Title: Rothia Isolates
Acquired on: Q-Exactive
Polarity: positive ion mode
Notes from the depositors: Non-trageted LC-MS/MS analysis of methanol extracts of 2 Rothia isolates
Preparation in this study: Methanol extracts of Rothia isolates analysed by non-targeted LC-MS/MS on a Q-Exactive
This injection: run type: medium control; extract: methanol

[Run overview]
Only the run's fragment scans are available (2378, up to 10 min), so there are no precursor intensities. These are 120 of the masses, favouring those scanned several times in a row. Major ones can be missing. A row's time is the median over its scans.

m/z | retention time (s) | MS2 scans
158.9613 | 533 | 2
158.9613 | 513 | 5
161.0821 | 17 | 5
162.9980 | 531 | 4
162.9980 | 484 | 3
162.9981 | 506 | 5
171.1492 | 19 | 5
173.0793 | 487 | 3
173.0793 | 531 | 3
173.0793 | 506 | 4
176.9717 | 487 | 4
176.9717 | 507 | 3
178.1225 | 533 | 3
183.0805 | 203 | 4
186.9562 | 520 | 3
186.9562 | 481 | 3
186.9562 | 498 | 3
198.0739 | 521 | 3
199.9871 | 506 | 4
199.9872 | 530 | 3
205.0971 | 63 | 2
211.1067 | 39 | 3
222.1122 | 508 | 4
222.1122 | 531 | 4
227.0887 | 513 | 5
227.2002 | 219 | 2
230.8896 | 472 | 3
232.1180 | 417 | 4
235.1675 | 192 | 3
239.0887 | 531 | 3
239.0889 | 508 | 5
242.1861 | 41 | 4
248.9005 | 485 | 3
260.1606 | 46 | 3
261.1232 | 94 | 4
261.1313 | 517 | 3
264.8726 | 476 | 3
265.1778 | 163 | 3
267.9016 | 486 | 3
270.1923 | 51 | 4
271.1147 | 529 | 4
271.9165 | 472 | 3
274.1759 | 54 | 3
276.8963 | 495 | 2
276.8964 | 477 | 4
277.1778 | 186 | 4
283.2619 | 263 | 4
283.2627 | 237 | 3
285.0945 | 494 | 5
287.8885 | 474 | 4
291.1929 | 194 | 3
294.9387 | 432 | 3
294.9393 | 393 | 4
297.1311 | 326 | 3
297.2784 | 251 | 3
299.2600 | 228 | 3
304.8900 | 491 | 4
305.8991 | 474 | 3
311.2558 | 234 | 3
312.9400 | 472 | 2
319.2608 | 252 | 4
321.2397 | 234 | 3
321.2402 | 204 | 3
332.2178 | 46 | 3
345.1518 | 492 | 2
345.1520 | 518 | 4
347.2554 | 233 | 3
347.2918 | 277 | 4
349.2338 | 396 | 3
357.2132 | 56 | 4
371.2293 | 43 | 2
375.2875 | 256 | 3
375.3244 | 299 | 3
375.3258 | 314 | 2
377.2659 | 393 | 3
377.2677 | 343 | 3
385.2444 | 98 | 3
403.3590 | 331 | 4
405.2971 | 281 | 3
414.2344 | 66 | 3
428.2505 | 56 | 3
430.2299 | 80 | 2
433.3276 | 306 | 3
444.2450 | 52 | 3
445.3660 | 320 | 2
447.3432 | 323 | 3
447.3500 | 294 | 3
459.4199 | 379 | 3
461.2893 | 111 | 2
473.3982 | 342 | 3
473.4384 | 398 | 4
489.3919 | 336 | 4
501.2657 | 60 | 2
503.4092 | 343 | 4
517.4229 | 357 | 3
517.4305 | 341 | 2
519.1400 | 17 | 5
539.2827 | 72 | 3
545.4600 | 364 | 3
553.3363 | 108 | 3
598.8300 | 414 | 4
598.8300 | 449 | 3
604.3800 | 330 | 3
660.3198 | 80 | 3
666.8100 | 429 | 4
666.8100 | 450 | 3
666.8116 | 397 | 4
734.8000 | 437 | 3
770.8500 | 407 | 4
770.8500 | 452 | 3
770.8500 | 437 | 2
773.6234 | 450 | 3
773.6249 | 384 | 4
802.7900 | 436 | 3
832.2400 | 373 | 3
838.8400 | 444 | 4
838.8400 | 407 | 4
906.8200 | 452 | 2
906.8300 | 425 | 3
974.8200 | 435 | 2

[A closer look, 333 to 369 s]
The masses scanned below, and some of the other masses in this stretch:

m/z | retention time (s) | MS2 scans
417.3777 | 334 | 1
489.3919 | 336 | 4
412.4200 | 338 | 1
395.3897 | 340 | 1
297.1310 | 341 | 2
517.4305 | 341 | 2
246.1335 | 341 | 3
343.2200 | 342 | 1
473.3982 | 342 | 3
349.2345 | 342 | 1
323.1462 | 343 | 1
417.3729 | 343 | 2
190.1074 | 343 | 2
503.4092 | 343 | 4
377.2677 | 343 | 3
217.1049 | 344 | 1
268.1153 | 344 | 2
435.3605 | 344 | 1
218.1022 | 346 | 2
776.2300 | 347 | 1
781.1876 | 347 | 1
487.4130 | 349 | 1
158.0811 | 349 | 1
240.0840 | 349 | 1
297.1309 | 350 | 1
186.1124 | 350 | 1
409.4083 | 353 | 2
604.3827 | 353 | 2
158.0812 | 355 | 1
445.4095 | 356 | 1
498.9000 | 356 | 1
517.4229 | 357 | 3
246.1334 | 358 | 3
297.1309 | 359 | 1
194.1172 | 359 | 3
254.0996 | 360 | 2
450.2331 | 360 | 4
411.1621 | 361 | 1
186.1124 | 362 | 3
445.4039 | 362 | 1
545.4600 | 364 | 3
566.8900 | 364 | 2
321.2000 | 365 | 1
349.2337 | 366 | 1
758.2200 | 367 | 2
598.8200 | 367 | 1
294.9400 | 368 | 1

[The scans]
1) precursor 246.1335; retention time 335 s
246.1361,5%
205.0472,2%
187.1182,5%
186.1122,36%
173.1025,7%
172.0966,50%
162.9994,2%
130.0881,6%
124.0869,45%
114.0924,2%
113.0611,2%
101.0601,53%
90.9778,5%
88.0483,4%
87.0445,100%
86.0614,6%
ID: C11H20NO5+; most likely C11H19NO5 as [M+H]+. No structure assigned.
Candidates for C11H19NO5 [M+H]+, with the chance of each:
  CCC(=O)OCCN(CCOC(C)=O)C(C)=O (in silico) 14%
  CCC(=O)N(CCOC(C)=O)CCOC(C)=O (in silico) 5%
  other 81%
Annotated peaks:
  m/z 246.1361 C11H20NO5+ precursor
  m/z 186.1122 C9H16NO3+
  m/z 172.0966 C8H14NO3+
  m/z 101.0601 C5H9O2+
  m/z 87.0445 C4H7O2+

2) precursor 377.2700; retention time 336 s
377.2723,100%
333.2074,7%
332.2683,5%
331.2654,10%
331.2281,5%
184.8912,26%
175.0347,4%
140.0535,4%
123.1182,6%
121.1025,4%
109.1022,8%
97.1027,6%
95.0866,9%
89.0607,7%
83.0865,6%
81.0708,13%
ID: Neutral losses: CH2O2 to 331.2654, C2H6O to 331.2281.

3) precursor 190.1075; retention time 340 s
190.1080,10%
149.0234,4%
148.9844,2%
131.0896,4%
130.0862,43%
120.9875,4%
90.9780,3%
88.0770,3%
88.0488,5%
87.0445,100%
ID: Composition C8H16NO4+; not identified further.
Annotated peaks:
  m/z 190.1080 C8H16NO4+ precursor
  m/z 130.0862 C6H12NO2+
  m/z 87.0445 C4H7O2+

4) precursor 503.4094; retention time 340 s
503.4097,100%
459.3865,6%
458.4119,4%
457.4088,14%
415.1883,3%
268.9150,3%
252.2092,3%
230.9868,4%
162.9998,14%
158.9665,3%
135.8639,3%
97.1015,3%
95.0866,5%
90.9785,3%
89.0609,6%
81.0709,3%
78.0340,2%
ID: Ion formula probably C32H55O4+. This scan alone may not settle the call.

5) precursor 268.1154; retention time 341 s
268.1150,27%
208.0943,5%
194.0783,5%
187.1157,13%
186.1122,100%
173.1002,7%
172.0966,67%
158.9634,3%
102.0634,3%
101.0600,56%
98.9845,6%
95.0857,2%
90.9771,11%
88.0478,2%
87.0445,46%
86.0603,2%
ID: C11H19NNaO5+; most likely C11H19NO5 as [M+Na]+. No structure assigned. Class: Carboxylic acids and derivatives. Another ion of the same compound would help confirm this.
Annotated peaks:
  m/z 268.1150 C11H19NNaO5+ precursor
  m/z 208.0943 C9H15NNaO3+
  m/z 194.0783 C8H13NNaO3+
  m/z 186.1122 C9H16NO3+
  m/z 172.0966 C8H14NO3+
  m/z 101.0600 C5H9O2+
  m/z 87.0445 C4H7O2+

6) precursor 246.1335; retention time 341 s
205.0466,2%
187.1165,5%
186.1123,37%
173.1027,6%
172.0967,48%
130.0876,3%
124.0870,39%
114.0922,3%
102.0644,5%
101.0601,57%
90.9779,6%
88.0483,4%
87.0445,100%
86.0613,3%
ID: C11H20NO5+; most likely C11H19NO5 as [M+H]+. No structure assigned.
Candidates for C11H19NO5 [M+H]+, with the chance of each:
  CCC(=O)OCCN(CCOC(C)=O)C(C)=O (in silico) 14%
  CCC(=O)N(CCOC(C)=O)CCOC(C)=O (in silico) 5%
  other 81%
Annotated peaks:
  m/z 186.1123 C9H16NO3+
  m/z 172.0967 C8H14NO3+
  m/z 101.0601 C5H9O2+
  m/z 87.0445 C4H7O2+

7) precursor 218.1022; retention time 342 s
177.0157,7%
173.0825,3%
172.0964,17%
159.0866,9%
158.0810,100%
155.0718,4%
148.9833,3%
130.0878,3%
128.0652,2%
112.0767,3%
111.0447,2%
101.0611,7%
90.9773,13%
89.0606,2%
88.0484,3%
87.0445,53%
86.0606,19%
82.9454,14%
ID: C9H16NO5+; most likely C9H15NO5 as [M+H]+. No structure assigned.
Candidates for C9H15NO5 [M+H]+, with the chance of each:
  2-[2-acetyloxyethyl(formyl)amino]ethyl acetate, CC(=O)OCCN(C=O)CCOC(C)=O 11%
  other 89%
Annotated peaks:
  m/z 172.0964 C8H14NO3+
  m/z 158.0810 C7H12NO3+
  m/z 87.0445 C4H7O2+
  m/z 86.0606 C4H8NO+

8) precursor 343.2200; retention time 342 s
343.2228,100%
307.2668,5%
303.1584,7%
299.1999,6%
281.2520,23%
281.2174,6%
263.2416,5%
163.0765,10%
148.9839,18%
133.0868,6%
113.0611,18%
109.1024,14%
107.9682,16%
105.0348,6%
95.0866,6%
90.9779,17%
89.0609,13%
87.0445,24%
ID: Low-mass fragments fit 87.0445 C4H7O2+.

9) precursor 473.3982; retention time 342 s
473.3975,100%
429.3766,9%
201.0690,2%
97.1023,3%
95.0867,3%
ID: Ion formula probably C31H53O3+. This scan alone may not settle the call.

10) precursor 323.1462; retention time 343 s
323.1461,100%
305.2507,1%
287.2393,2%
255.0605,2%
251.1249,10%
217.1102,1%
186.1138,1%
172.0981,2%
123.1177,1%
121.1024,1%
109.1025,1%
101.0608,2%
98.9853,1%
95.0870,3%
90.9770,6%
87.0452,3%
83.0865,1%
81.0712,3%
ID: Ion formula probably C15H24NaO6+. This scan alone may not settle the call.

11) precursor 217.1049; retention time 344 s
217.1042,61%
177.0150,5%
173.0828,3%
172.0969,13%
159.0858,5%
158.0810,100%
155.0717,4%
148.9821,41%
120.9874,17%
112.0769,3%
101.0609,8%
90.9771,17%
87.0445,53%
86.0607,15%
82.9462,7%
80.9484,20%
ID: Low-mass fragments fit 172.0969 C8H14NO3+, 158.0810 C7H12NO3+.

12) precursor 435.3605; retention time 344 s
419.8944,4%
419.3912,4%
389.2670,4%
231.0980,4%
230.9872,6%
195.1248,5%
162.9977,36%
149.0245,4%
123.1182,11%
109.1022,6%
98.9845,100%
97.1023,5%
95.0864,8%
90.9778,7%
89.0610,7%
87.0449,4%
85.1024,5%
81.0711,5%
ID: [M+H]+ of C24H51O4P; a weak lead is Tris(2-ethylhexyl)phosphate, CCCCC(CC)COP(=O)(OCC(CC)CCCC)OCC(CC)CCCC or something close to it.
Candidates for C24H51O4P [M+H]+, with the chance of each:
  Tris(2-ethylhexyl)phosphate, CCCCC(CC)COP(=O)(OCC(CC)CCCC)OCC(CC)CCCC 39%
  other 61%
Annotated peaks:
  m/z 98.9845 H4O4P+
  m/z 95.0864 C7H11+

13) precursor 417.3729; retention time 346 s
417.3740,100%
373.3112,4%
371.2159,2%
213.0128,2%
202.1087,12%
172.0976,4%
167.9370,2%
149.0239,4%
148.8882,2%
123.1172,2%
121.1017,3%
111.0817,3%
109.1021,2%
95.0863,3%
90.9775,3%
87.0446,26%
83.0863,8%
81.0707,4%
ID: Low-mass fragments fit 123.1172 C9H15+, 121.1017 C9H13+, 87.0446 C4H7O2+.

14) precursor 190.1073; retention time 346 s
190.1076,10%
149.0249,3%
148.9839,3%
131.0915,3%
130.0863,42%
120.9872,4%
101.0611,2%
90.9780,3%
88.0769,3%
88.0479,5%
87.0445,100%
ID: Composition C8H16NO4+; not identified further.
Annotated peaks:
  m/z 190.1076 C8H16NO4+ precursor
  m/z 130.0863 C6H12NO2+
  m/z 87.0445 C4H7O2+

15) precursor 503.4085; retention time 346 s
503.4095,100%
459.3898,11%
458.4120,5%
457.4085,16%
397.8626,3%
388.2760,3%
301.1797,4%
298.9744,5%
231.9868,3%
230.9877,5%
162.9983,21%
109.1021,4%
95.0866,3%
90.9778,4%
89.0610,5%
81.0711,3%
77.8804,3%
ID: Ion formula probably C32H55O4+. This scan alone may not settle the call.

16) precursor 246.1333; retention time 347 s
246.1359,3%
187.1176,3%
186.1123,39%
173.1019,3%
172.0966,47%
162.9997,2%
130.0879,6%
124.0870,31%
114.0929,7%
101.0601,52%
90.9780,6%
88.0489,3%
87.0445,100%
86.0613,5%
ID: C11H20NO5+; most likely C11H19NO5 as [M+H]+. No structure assigned.
Candidates for C11H19NO5 [M+H]+, with the chance of each:
  CCC(=O)OCCN(CCOC(C)=O)C(C)=O (in silico) 14%
  CCC(=O)N(CCOC(C)=O)CCOC(C)=O (in silico) 5%
  other 81%
Annotated peaks:
  m/z 246.1359 C11H20NO5+ precursor
  m/z 186.1123 C9H16NO3+
  m/z 172.0966 C8H14NO3+
  m/z 101.0601 C5H9O2+
  m/z 87.0445 C4H7O2+

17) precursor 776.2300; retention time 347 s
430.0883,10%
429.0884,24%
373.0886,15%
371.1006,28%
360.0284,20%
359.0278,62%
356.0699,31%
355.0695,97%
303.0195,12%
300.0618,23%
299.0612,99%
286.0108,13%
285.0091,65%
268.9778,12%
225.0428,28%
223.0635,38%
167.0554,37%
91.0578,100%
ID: Reads as siloxane background ion.

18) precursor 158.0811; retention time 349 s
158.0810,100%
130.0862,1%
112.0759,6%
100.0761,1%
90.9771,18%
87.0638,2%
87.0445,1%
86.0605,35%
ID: Composition C7H12NO3+; not identified further.
Annotated peaks:
  m/z 158.0810 C7H12NO3+ precursor
  m/z 112.0759 C6H10NO+
  m/z 86.0605 C4H8NO+

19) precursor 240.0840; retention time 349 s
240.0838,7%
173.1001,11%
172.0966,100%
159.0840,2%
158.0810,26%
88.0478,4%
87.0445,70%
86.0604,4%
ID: C9H15NNaO5+; most likely C9H15NO5 as [M+Na]+. No structure assigned. Another ion of the same compound would help confirm this.
Annotated peaks:
  m/z 240.0838 C9H15NNaO5+ precursor
  m/z 172.0966 C8H14NO3+
  m/z 158.0810 C7H12NO3+
  m/z 87.0445 C4H7O2+

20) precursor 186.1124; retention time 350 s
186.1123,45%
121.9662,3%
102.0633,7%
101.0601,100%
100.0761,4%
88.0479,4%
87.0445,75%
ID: Composition C9H16NO3+; not identified further.
Annotated peaks:
  m/z 186.1123 C9H16NO3+ precursor
  m/z 101.0601 C5H9O2+
  m/z 100.0761 C5H10NO+
  m/z 87.0445 C4H7O2+

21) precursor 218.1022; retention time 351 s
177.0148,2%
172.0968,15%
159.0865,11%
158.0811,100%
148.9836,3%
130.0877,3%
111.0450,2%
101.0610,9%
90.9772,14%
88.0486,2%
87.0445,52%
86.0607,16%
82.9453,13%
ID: C9H16NO5+; most likely C9H15NO5 as [M+H]+. No structure assigned.
Annotated peaks:
  m/z 172.0968 C8H14NO3+
  m/z 158.0811 C7H12NO3+
  m/z 87.0445 C4H7O2+
  m/z 86.0607 C4H8NO+

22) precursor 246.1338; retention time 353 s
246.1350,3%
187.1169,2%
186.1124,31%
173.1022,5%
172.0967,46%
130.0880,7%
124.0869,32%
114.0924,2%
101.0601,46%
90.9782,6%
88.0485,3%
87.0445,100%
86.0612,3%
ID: C11H20NO5+; most likely C11H19NO5 as [M+H]+. No structure assigned. Class: Carboxylic acids and derivatives.
Candidates for C11H19NO5 [M+H]+, with the chance of each:
  CCC(=O)OCCN(CCOC(C)=O)C(C)=O (in silico) 14%
  CCC(=O)N(CCOC(C)=O)CCOC(C)=O (in silico) 5%
  other 81%
Annotated peaks:
  m/z 246.1350 C11H20NO5+ precursor
  m/z 186.1124 C9H16NO3+
  m/z 172.0967 C8H14NO3+
  m/z 101.0601 C5H9O2+
  m/z 87.0445 C4H7O2+

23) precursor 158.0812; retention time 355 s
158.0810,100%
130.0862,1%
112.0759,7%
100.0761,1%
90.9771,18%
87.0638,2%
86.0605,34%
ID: Composition C7H12NO3+; not identified further.
Annotated peaks:
  m/z 158.0810 C7H12NO3+ precursor
  m/z 112.0759 C6H10NO+
  m/z 86.0605 C4H8NO+

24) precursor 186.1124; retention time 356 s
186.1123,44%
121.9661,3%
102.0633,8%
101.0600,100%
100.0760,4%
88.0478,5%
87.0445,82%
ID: Composition C9H16NO3+; not identified further.
Annotated peaks:
  m/z 186.1123 C9H16NO3+ precursor
  m/z 101.0600 C5H9O2+
  m/z 100.0760 C5H10NO+
  m/z 87.0445 C4H7O2+

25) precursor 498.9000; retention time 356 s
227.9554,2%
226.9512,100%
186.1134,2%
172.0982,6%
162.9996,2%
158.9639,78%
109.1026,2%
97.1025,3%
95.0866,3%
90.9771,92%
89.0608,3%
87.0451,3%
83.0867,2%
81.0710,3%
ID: Reads as salt cluster ion.

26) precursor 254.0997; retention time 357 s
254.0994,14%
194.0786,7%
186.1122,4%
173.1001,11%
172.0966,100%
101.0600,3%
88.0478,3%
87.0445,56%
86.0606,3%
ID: [M+Na]+ of C10H17NO5; best candidate, uncertain: 2-[acetyl(2-acetyloxyethyl)amino]ethyl acetate, CC(=O)OCCN(CCOC(C)=O)C(C)=O. Class: Carboxylic acids and derivatives.
Candidates for C10H17NO5 [M+Na]+, with the chance of each:
  2-[acetyl(2-acetyloxyethyl)amino]ethyl acetate, CC(=O)OCCN(CCOC(C)=O)C(C)=O 65%
  other 35%
Annotated peaks:
  m/z 254.0994 C10H17NNaO5+ precursor
  m/z 194.0786 C8H13NNaO3+
  m/z 186.1122 C9H16NO3+
  m/z 172.0966 C8H14NO3+
  m/z 87.0445 C4H7O2+

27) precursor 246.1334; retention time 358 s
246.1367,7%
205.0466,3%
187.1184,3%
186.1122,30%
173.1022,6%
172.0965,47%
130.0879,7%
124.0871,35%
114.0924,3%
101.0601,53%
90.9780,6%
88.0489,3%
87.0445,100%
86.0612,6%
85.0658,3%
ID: C11H20NO5+; most likely C11H19NO5 as [M+H]+. No structure assigned.
Candidates for C11H19NO5 [M+H]+, with the chance of each:
  CCC(=O)OCCN(CCOC(C)=O)C(C)=O (in silico) 14%
  CCC(=O)N(CCOC(C)=O)CCOC(C)=O (in silico) 5%
  other 81%
Annotated peaks:
  m/z 186.1122 C9H16NO3+
  m/z 172.0965 C8H14NO3+
  m/z 101.0601 C5H9O2+
  m/z 87.0445 C4H7O2+

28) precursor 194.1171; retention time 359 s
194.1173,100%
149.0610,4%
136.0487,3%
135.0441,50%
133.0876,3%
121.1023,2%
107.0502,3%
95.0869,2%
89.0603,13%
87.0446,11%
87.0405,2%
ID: Composition C11H16NO2+; not identified further.
Annotated peaks:
  m/z 194.1173 C11H16NO2+ precursor
  m/z 135.0441 C8H7O2+
  m/z 87.0446 C4H7O2+

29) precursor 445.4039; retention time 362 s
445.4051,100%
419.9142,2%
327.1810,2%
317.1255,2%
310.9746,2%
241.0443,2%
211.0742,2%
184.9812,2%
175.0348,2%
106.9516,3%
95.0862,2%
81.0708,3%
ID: Ion formula probably C30H53O2+.

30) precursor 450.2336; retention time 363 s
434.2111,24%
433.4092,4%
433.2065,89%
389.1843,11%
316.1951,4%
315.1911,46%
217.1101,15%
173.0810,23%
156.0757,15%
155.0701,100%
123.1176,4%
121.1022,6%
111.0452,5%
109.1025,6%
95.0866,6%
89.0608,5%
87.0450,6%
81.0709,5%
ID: Neutral losses: NH3 to 433.2065. Low-mass fragments fit 173.0810 C8H13O4+, 155.0701 C8H11O3+.

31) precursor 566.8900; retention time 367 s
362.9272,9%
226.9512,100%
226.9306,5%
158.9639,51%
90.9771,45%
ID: Reads as salt cluster ion.

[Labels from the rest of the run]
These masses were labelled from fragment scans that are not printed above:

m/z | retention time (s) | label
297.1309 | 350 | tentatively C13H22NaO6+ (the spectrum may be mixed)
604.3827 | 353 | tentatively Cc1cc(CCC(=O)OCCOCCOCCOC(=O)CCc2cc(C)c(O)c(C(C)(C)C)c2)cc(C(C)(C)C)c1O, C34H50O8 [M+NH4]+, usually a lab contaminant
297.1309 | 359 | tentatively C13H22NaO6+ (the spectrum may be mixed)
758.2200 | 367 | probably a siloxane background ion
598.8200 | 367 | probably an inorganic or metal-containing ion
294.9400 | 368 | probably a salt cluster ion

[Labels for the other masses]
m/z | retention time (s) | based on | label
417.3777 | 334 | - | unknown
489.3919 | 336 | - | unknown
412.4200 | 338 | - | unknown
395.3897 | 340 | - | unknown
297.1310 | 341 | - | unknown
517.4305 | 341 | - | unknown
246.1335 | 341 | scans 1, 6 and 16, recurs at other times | probably C11H19NO5 [M+H]+ (perhaps background, or a peak's tail)
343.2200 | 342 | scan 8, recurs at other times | unknown (perhaps background, or a peak's tail)
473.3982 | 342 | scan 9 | tentatively C31H53O3+
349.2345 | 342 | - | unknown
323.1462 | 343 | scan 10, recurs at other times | tentatively C15H24NaO6+ (perhaps background, or a peak's tail)
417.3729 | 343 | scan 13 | unknown
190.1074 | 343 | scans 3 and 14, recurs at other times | C8H16NO4+ (perhaps background, or a peak's tail)
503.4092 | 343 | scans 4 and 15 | tentatively C32H55O4+
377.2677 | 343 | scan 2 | unknown
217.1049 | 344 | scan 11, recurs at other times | unknown (perhaps background, or a peak's tail)
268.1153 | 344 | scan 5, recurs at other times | probably C11H19NO5 [M+Na]+ (perhaps background, or a peak's tail)
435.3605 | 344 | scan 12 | tentatively Tris(2-ethylhexyl)phosphate or an isomer, C24H51O4P [M+H]+, usually a lab contaminant
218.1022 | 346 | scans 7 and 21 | probably C9H15NO5 [M+H]+
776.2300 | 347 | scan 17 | probably a siloxane background ion
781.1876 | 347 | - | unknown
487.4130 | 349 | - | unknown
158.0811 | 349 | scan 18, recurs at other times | C7H12NO3+ (perhaps background, or a peak's tail)
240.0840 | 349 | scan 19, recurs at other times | probably C9H15NO5 [M+Na]+ (perhaps background, or a peak's tail)
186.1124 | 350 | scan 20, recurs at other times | C9H16NO3+ (perhaps background, or a peak's tail)
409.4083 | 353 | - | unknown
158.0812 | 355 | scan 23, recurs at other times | C7H12NO3+ (perhaps background, or a peak's tail)
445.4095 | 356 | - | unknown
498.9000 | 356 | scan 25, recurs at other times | probably a salt cluster ion (perhaps background, or a peak's tail)
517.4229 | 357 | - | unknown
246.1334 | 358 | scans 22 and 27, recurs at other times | probably C11H19NO5 [M+H]+ (perhaps background, or a peak's tail)
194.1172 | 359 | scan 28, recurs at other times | C11H16NO2+ (perhaps background, or a peak's tail)
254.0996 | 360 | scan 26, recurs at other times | tentatively 2-[acetyl(2-acetyloxyethyl)amino]ethyl acetate, C10H17NO5 [M+Na]+, usually a lab contaminant (perhaps background, or a peak's tail)
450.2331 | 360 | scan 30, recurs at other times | unknown (perhaps background, or a peak's tail)
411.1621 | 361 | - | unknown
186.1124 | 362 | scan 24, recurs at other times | C9H16NO3+ (perhaps background, or a peak's tail)
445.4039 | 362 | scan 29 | tentatively C30H53O2+
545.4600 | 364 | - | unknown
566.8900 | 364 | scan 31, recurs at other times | probably a salt cluster ion (perhaps background, or a peak's tail)
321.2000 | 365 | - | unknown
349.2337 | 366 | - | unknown